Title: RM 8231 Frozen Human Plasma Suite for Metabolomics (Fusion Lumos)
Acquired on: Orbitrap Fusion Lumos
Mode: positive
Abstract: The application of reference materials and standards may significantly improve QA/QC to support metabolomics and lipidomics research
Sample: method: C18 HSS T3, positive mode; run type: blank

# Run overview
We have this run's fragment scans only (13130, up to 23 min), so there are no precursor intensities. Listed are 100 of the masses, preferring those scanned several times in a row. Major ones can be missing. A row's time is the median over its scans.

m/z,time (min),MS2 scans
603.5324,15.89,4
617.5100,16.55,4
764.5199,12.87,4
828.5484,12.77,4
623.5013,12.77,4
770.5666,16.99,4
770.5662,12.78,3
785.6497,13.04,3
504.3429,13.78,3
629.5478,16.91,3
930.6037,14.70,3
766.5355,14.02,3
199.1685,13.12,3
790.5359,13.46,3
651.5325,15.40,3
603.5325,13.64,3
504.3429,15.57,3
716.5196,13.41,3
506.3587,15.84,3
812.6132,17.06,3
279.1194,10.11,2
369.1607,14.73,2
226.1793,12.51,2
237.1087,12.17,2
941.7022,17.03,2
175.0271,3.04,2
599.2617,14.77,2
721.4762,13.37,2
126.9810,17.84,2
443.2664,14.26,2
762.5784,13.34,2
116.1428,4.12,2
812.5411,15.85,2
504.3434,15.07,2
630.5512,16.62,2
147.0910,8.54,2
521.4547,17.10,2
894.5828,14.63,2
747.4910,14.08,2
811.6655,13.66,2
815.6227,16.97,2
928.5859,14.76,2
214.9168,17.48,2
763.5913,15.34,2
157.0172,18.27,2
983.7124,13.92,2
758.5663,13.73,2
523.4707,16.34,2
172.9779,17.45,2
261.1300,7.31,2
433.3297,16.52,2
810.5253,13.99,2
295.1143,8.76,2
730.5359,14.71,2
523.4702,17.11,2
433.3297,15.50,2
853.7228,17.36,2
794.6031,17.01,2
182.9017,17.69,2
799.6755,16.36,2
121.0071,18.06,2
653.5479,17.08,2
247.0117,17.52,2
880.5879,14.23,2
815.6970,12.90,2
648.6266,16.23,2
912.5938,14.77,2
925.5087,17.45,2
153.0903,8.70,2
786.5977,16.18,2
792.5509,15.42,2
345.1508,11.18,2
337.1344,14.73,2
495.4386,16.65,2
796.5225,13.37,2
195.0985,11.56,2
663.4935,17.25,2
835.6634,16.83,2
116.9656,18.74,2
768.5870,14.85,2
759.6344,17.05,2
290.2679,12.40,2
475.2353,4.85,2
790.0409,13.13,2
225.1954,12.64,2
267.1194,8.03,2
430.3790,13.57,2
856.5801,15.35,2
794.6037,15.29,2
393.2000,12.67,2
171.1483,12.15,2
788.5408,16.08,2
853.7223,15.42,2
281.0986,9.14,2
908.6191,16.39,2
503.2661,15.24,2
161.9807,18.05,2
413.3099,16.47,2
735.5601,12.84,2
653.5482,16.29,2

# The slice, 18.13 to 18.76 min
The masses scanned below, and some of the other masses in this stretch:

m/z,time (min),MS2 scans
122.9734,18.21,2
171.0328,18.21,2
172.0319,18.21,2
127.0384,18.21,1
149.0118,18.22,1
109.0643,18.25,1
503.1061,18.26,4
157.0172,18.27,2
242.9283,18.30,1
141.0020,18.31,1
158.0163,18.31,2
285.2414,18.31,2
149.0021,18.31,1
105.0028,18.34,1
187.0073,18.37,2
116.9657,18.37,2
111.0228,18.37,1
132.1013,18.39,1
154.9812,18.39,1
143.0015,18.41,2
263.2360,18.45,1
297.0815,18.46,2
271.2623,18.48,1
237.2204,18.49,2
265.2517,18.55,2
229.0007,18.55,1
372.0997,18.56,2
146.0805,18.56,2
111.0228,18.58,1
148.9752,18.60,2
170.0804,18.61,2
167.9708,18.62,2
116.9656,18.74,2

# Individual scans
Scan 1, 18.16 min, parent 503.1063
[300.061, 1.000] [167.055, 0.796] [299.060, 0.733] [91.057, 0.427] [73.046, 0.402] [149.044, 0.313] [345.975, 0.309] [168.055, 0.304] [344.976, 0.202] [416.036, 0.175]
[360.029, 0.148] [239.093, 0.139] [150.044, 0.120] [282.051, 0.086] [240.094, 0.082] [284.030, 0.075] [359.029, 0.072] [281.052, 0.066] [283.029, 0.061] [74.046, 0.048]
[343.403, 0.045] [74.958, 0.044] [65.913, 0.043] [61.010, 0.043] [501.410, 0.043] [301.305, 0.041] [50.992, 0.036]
Likely siloxane background ion. Estimated probability 0.95.

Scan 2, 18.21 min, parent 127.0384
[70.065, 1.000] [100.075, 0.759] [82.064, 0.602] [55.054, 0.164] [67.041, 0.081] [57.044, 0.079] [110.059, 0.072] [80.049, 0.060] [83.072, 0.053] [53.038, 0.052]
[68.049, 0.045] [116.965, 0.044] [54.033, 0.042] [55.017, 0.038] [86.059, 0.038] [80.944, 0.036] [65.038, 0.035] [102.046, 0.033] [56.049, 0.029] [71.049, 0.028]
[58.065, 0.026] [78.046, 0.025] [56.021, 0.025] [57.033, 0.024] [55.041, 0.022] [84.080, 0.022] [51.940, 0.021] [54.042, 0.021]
By mass alone: 57.044 C2H5N2+, 55.054 C4H7+, 53.038 C4H5+.

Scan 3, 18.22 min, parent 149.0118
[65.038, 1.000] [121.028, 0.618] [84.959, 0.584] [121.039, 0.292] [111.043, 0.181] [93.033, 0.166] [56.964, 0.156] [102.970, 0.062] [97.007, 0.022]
Unassigned.

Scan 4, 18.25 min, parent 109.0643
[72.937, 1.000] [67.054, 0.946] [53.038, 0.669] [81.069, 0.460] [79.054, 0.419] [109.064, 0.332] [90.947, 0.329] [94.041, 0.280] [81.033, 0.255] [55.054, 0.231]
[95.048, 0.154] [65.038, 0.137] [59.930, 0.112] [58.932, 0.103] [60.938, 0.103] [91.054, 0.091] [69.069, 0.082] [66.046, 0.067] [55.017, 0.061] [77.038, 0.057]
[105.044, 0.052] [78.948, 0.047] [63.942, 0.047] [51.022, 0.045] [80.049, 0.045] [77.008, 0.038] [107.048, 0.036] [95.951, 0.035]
Ion C7H9O+, likely [M+H]+ of C7H8O; structure open. Estimated probability 0.86.
Peaks: 51.022 = C4H3+ loss of C3H6O | 53.038 = C4H5+ loss of C3H4O | 55.017 = C3H3O+ loss of C4H6 | 55.054 = C4H7+ loss of C3H2O | 65.038 = C5H5+ loss of C2H4O | 67.054 = C5H7+ loss of C2H2O | 77.038 = C6H5+ loss of CH4O | 79.054 = C6H7+ loss of CH2O | 81.033 = C5H5O+ loss of C2H4 | 81.069 = C6H9+ loss of CO | 91.054 = C7H7+ loss of H2O | 94.041 = C6H6O+• | 95.048 = C6H7O+ loss of CH2 | 109.064 = C7H9O+ precursor

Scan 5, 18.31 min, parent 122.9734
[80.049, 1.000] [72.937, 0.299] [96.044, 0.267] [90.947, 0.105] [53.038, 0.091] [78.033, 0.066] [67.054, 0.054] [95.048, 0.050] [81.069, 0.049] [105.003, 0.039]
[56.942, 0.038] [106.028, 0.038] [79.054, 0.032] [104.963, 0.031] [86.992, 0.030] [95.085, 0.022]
Precursor loses CH4O to 90.947.

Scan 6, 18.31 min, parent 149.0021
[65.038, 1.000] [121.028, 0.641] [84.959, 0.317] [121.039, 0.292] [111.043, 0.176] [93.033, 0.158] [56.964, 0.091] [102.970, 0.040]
No annotation.

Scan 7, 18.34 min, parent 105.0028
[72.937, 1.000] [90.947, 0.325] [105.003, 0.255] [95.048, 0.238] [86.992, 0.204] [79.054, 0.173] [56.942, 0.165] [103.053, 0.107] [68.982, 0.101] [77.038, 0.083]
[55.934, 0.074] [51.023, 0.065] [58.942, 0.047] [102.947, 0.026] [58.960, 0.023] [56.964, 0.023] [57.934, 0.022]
Precursor loses H2O to 86.992, 2 H2O to 68.982.

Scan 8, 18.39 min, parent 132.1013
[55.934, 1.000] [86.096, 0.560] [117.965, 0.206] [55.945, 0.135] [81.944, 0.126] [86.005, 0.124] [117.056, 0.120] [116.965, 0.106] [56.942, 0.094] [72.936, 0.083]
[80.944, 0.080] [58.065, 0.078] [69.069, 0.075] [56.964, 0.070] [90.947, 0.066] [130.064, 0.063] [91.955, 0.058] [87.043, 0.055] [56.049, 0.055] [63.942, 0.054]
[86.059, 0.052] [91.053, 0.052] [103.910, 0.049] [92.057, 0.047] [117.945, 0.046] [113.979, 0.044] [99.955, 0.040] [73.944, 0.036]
Ion C6H14NO2+, likely [M+H]+ of C6H13NO2; structure open. Much of the strong signal is not assigned to this ion.

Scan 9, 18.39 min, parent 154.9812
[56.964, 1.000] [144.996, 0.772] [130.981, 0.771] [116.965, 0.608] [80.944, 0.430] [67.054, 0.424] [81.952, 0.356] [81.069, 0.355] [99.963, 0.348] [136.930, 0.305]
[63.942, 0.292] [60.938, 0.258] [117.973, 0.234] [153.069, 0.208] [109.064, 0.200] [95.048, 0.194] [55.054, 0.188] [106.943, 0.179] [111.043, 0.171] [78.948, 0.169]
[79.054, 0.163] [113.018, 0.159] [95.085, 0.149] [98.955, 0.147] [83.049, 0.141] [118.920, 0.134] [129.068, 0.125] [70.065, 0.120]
Unknown.

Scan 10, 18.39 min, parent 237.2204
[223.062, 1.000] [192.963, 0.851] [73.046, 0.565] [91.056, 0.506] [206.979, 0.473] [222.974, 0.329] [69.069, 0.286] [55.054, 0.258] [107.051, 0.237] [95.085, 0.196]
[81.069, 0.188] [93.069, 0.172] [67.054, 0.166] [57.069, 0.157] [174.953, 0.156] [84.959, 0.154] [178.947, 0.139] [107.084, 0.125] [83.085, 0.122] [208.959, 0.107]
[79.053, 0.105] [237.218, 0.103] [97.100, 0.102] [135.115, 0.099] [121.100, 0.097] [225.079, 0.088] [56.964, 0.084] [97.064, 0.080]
Ion formula C16H29O+; adduct and structure open. Much of the strong signal is not assigned to this ion.

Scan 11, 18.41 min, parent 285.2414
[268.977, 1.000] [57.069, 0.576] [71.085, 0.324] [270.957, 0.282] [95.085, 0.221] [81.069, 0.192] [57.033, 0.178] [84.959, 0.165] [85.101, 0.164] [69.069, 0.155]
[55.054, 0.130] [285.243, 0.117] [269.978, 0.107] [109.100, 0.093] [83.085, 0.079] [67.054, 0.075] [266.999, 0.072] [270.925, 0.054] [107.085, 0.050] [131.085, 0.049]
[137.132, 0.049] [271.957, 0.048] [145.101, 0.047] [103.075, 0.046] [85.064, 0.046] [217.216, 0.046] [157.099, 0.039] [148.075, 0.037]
Ion formula C17H33O3+; adduct and structure open. Estimated probability 0.99.
Peaks: 55.054 = C4H7+ | 57.033 = C3H5O+ | 57.069 = C4H9+ | 67.054 = C5H7+ | 69.069 = C5H9+ | 71.085 = C5H11+ | 81.069 = C6H9+ | 83.085 = C6H11+ | 85.064 = C5H9O+ | 85.101 = C6H13+ | 95.085 = C7H11+ | 103.075 = C5H11O2+ | 107.085 = C8H11+ | 109.100 = C8H13+ | 131.085 = C10H11+ | 137.132 = C10H17+ | 145.101 = C11H13+ | 285.243 = C17H33O3+ precursor

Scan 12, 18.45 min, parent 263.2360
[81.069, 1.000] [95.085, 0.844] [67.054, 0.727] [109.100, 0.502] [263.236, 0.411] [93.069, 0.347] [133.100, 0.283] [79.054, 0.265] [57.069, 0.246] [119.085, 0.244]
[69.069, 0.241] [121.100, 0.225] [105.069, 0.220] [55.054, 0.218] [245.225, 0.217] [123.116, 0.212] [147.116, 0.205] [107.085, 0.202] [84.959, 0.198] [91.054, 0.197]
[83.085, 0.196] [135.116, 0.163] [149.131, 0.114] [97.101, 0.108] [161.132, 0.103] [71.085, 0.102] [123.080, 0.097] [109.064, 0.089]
Ion formula C18H31O+; adduct and structure open. Estimated probability 1.00.
Peaks: 55.054 = C4H7+ | 57.069 = C4H9+ | 67.054 = C5H7+ | 69.069 = C5H9+ | 71.085 = C5H11+ | 79.054 = C6H7+ | 81.069 = C6H9+ | 83.085 = C6H11+ | 91.054 = C7H7+ | 93.069 = C7H9+ | 95.085 = C7H11+ | 97.101 = C7H13+ | 105.069 = C8H9+ | 107.085 = C8H11+ | 109.064 = C7H9O+ | 109.100 = C8H13+ | 119.085 = C9H11+ | 121.100 = C9H13+ | 123.080 = C8H11O+ | 123.116 = C9H15+ | 133.100 = C10H13+ | 135.116 = C10H15+ | 147.116 = C11H15+ | 149.131 = C11H17+ | 161.132 = C12H17+ | 245.225 = C18H29+ loss of H2O | 263.236 = C18H31O+ precursor

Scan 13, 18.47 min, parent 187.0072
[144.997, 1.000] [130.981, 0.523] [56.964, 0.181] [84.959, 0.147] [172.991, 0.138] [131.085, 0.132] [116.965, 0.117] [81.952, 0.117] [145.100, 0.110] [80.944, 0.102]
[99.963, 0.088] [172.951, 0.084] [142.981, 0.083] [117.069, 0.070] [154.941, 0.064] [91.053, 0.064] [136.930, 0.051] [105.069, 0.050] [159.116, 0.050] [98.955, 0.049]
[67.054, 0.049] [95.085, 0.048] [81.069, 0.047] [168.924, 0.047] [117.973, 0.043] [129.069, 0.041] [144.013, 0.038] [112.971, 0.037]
Precursor loses C2H2O to 144.997.

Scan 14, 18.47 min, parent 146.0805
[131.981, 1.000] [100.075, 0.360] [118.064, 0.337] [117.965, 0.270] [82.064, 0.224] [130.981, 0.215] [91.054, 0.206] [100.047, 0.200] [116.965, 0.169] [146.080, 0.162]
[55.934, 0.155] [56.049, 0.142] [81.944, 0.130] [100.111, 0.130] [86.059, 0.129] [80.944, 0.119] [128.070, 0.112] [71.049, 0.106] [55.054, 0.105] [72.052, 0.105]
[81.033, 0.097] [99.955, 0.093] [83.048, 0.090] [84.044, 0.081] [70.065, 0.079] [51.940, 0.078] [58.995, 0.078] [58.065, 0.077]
Ion formula C6H12NO3+; adduct and structure open. This scan alone may not settle the call. Much of the strong signal is not assigned to this ion.

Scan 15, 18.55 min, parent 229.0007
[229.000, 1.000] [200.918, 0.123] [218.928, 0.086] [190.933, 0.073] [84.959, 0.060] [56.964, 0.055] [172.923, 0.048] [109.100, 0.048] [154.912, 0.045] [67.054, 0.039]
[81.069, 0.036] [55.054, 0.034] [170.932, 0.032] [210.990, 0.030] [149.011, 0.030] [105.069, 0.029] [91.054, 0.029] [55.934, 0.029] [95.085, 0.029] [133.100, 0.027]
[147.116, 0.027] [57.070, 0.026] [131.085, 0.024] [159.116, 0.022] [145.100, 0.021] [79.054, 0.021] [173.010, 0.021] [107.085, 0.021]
Likely inorganic or metal-containing ion. This scan alone may not settle the call. Estimated probability 0.78.

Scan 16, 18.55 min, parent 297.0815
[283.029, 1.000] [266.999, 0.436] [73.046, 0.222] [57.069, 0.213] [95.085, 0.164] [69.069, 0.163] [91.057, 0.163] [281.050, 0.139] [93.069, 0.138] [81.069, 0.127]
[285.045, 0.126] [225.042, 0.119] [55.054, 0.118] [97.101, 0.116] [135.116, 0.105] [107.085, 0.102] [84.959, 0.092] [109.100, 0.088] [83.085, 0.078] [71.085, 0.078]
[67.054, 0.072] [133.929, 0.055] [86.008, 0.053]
By mass alone: 95.085 C7H11+, 93.069 C7H9+, 83.085 C6H11+, 81.069 C6H9+, 71.085 C5H11+, 69.069 C5H9+, 67.054 C5H7+, 57.069 C4H9+, 55.054 C4H7+.

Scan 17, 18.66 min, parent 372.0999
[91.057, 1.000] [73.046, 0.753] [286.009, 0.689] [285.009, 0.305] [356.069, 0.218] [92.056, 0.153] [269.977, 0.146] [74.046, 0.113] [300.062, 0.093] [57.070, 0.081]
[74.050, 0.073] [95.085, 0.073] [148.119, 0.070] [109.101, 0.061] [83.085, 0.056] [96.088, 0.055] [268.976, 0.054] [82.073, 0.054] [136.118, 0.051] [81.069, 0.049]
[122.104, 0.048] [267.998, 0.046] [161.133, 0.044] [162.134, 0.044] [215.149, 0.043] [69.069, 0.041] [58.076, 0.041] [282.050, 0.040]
By mass alone: 109.101 C8H13+, 95.085 C7H11+, 83.085 C6H11+, 57.070 C4H9+.

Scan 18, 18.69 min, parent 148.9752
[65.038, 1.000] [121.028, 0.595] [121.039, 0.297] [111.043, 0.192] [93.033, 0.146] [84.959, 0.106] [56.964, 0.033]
Precursor loses CH2O2 + H2O to 84.959.

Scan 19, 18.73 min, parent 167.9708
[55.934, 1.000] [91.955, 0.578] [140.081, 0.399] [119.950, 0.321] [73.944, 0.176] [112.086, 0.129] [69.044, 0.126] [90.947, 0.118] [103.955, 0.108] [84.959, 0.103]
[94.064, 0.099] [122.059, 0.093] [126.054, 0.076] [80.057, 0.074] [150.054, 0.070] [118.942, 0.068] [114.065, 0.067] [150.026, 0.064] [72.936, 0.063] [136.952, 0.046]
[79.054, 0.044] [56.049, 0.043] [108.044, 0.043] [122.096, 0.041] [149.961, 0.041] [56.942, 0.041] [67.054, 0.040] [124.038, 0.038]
Likely inorganic or metal-containing ion. Estimated probability 0.80.

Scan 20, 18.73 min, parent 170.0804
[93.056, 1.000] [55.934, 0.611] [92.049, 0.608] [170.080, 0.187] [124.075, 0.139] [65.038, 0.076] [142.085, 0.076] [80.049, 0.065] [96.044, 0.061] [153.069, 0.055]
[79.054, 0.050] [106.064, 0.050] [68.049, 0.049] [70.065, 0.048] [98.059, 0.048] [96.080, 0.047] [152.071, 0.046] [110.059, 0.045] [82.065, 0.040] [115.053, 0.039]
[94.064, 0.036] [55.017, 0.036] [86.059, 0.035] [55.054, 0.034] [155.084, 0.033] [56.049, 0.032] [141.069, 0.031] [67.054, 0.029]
Ion C8H12NO3+, likely [M+H]+ of C8H11NO3; structure open. Estimated probability 0.71.
Ranked candidates for C8H11NO3 [M+H]+: pyridoxine, Cc1ncc(CO)c(CO)c1O 0.09 | 2-hydroxy-1-[1-(2-hydroxyethyl)pyrrol-2-yl]ethanone, O=C(CO)c1cccn1CCO 0.06 | 7-(hydroxymethyl)-2,3-dihydro-1H-pyrrolizine-1,2-diol, OCc1ccn2c1C(O)C(O)C2 0.04 | none of these 0.81
Peaks: 65.038 = C5H5+ | 68.049 = C4H6N+ | 70.065 = C4H8N+ | 79.054 = C6H7+ loss of C2H5NO3 | 80.049 = C5H6N+ loss of C3H6O3 | 92.049 = C6H6N+ loss of C2H6O3 | 93.056 = C6H7N+• | 96.044 = C5H6NO+ loss of C3H6O2 | 96.080 = C6H10N+ loss of C2H2O3 | 98.059 = C5H8NO+ loss of C3H4O2 | 106.064 = C7H8N+ loss of CH2O2 + H2O | 110.059 = C6H8NO+ loss of C2H4O2 | 124.075 = C7H10NO+ loss of CH2O2 | 142.085 = C7H12NO2+ loss of CO | 170.080 = C8H12NO3+ precursor

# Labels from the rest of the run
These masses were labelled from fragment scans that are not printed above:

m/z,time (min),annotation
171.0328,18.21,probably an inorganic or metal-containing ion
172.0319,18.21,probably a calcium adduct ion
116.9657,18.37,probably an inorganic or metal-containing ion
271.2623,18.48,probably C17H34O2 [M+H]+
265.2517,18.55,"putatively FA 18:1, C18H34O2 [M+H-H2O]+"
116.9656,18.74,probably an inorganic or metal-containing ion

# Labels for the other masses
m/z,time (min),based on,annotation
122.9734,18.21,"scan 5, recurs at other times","unknown (perhaps background, or a peak's tail)"
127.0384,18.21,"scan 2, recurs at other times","unknown (perhaps background, or a peak's tail)"
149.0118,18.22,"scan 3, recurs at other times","unknown (perhaps background, or a peak's tail)"
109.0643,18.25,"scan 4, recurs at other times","probably C7H8O [M+H]+ (perhaps background, or a peak's tail)"
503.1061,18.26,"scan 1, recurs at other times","probably a siloxane background ion (perhaps background, or a peak's tail)"
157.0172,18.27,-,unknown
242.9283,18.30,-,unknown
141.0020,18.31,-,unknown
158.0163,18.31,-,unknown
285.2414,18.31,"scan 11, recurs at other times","C17H33O3+ (perhaps background, or a peak's tail)"
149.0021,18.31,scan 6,unknown
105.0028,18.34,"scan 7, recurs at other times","unknown (perhaps background, or a peak's tail)"
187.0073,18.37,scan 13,unknown
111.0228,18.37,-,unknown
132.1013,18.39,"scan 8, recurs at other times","probably C6H13NO2 [M+H]+ (the spectrum may be mixed) (perhaps background, or a peak's tail)"
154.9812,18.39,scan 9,unknown
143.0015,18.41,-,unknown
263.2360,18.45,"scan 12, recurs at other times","C18H31O+ (perhaps background, or a peak's tail)"
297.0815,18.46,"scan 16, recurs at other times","unknown (perhaps background, or a peak's tail)"
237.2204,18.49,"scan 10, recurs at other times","probably C16H29O+ (the spectrum may be mixed) (perhaps background, or a peak's tail)"
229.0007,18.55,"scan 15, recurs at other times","probably an inorganic or metal-containing ion (perhaps background, or a peak's tail)"
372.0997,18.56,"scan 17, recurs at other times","unknown (perhaps background, or a peak's tail)"
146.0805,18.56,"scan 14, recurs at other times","probably C6H12NO3+ (the spectrum may be mixed) (perhaps background, or a peak's tail)"
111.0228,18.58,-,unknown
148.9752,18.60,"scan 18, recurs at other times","unknown (perhaps background, or a peak's tail)"
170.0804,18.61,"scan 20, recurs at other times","probably C8H11NO3 [M+H]+ (perhaps background, or a peak's tail)"
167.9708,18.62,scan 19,probably an inorganic or metal-containing ion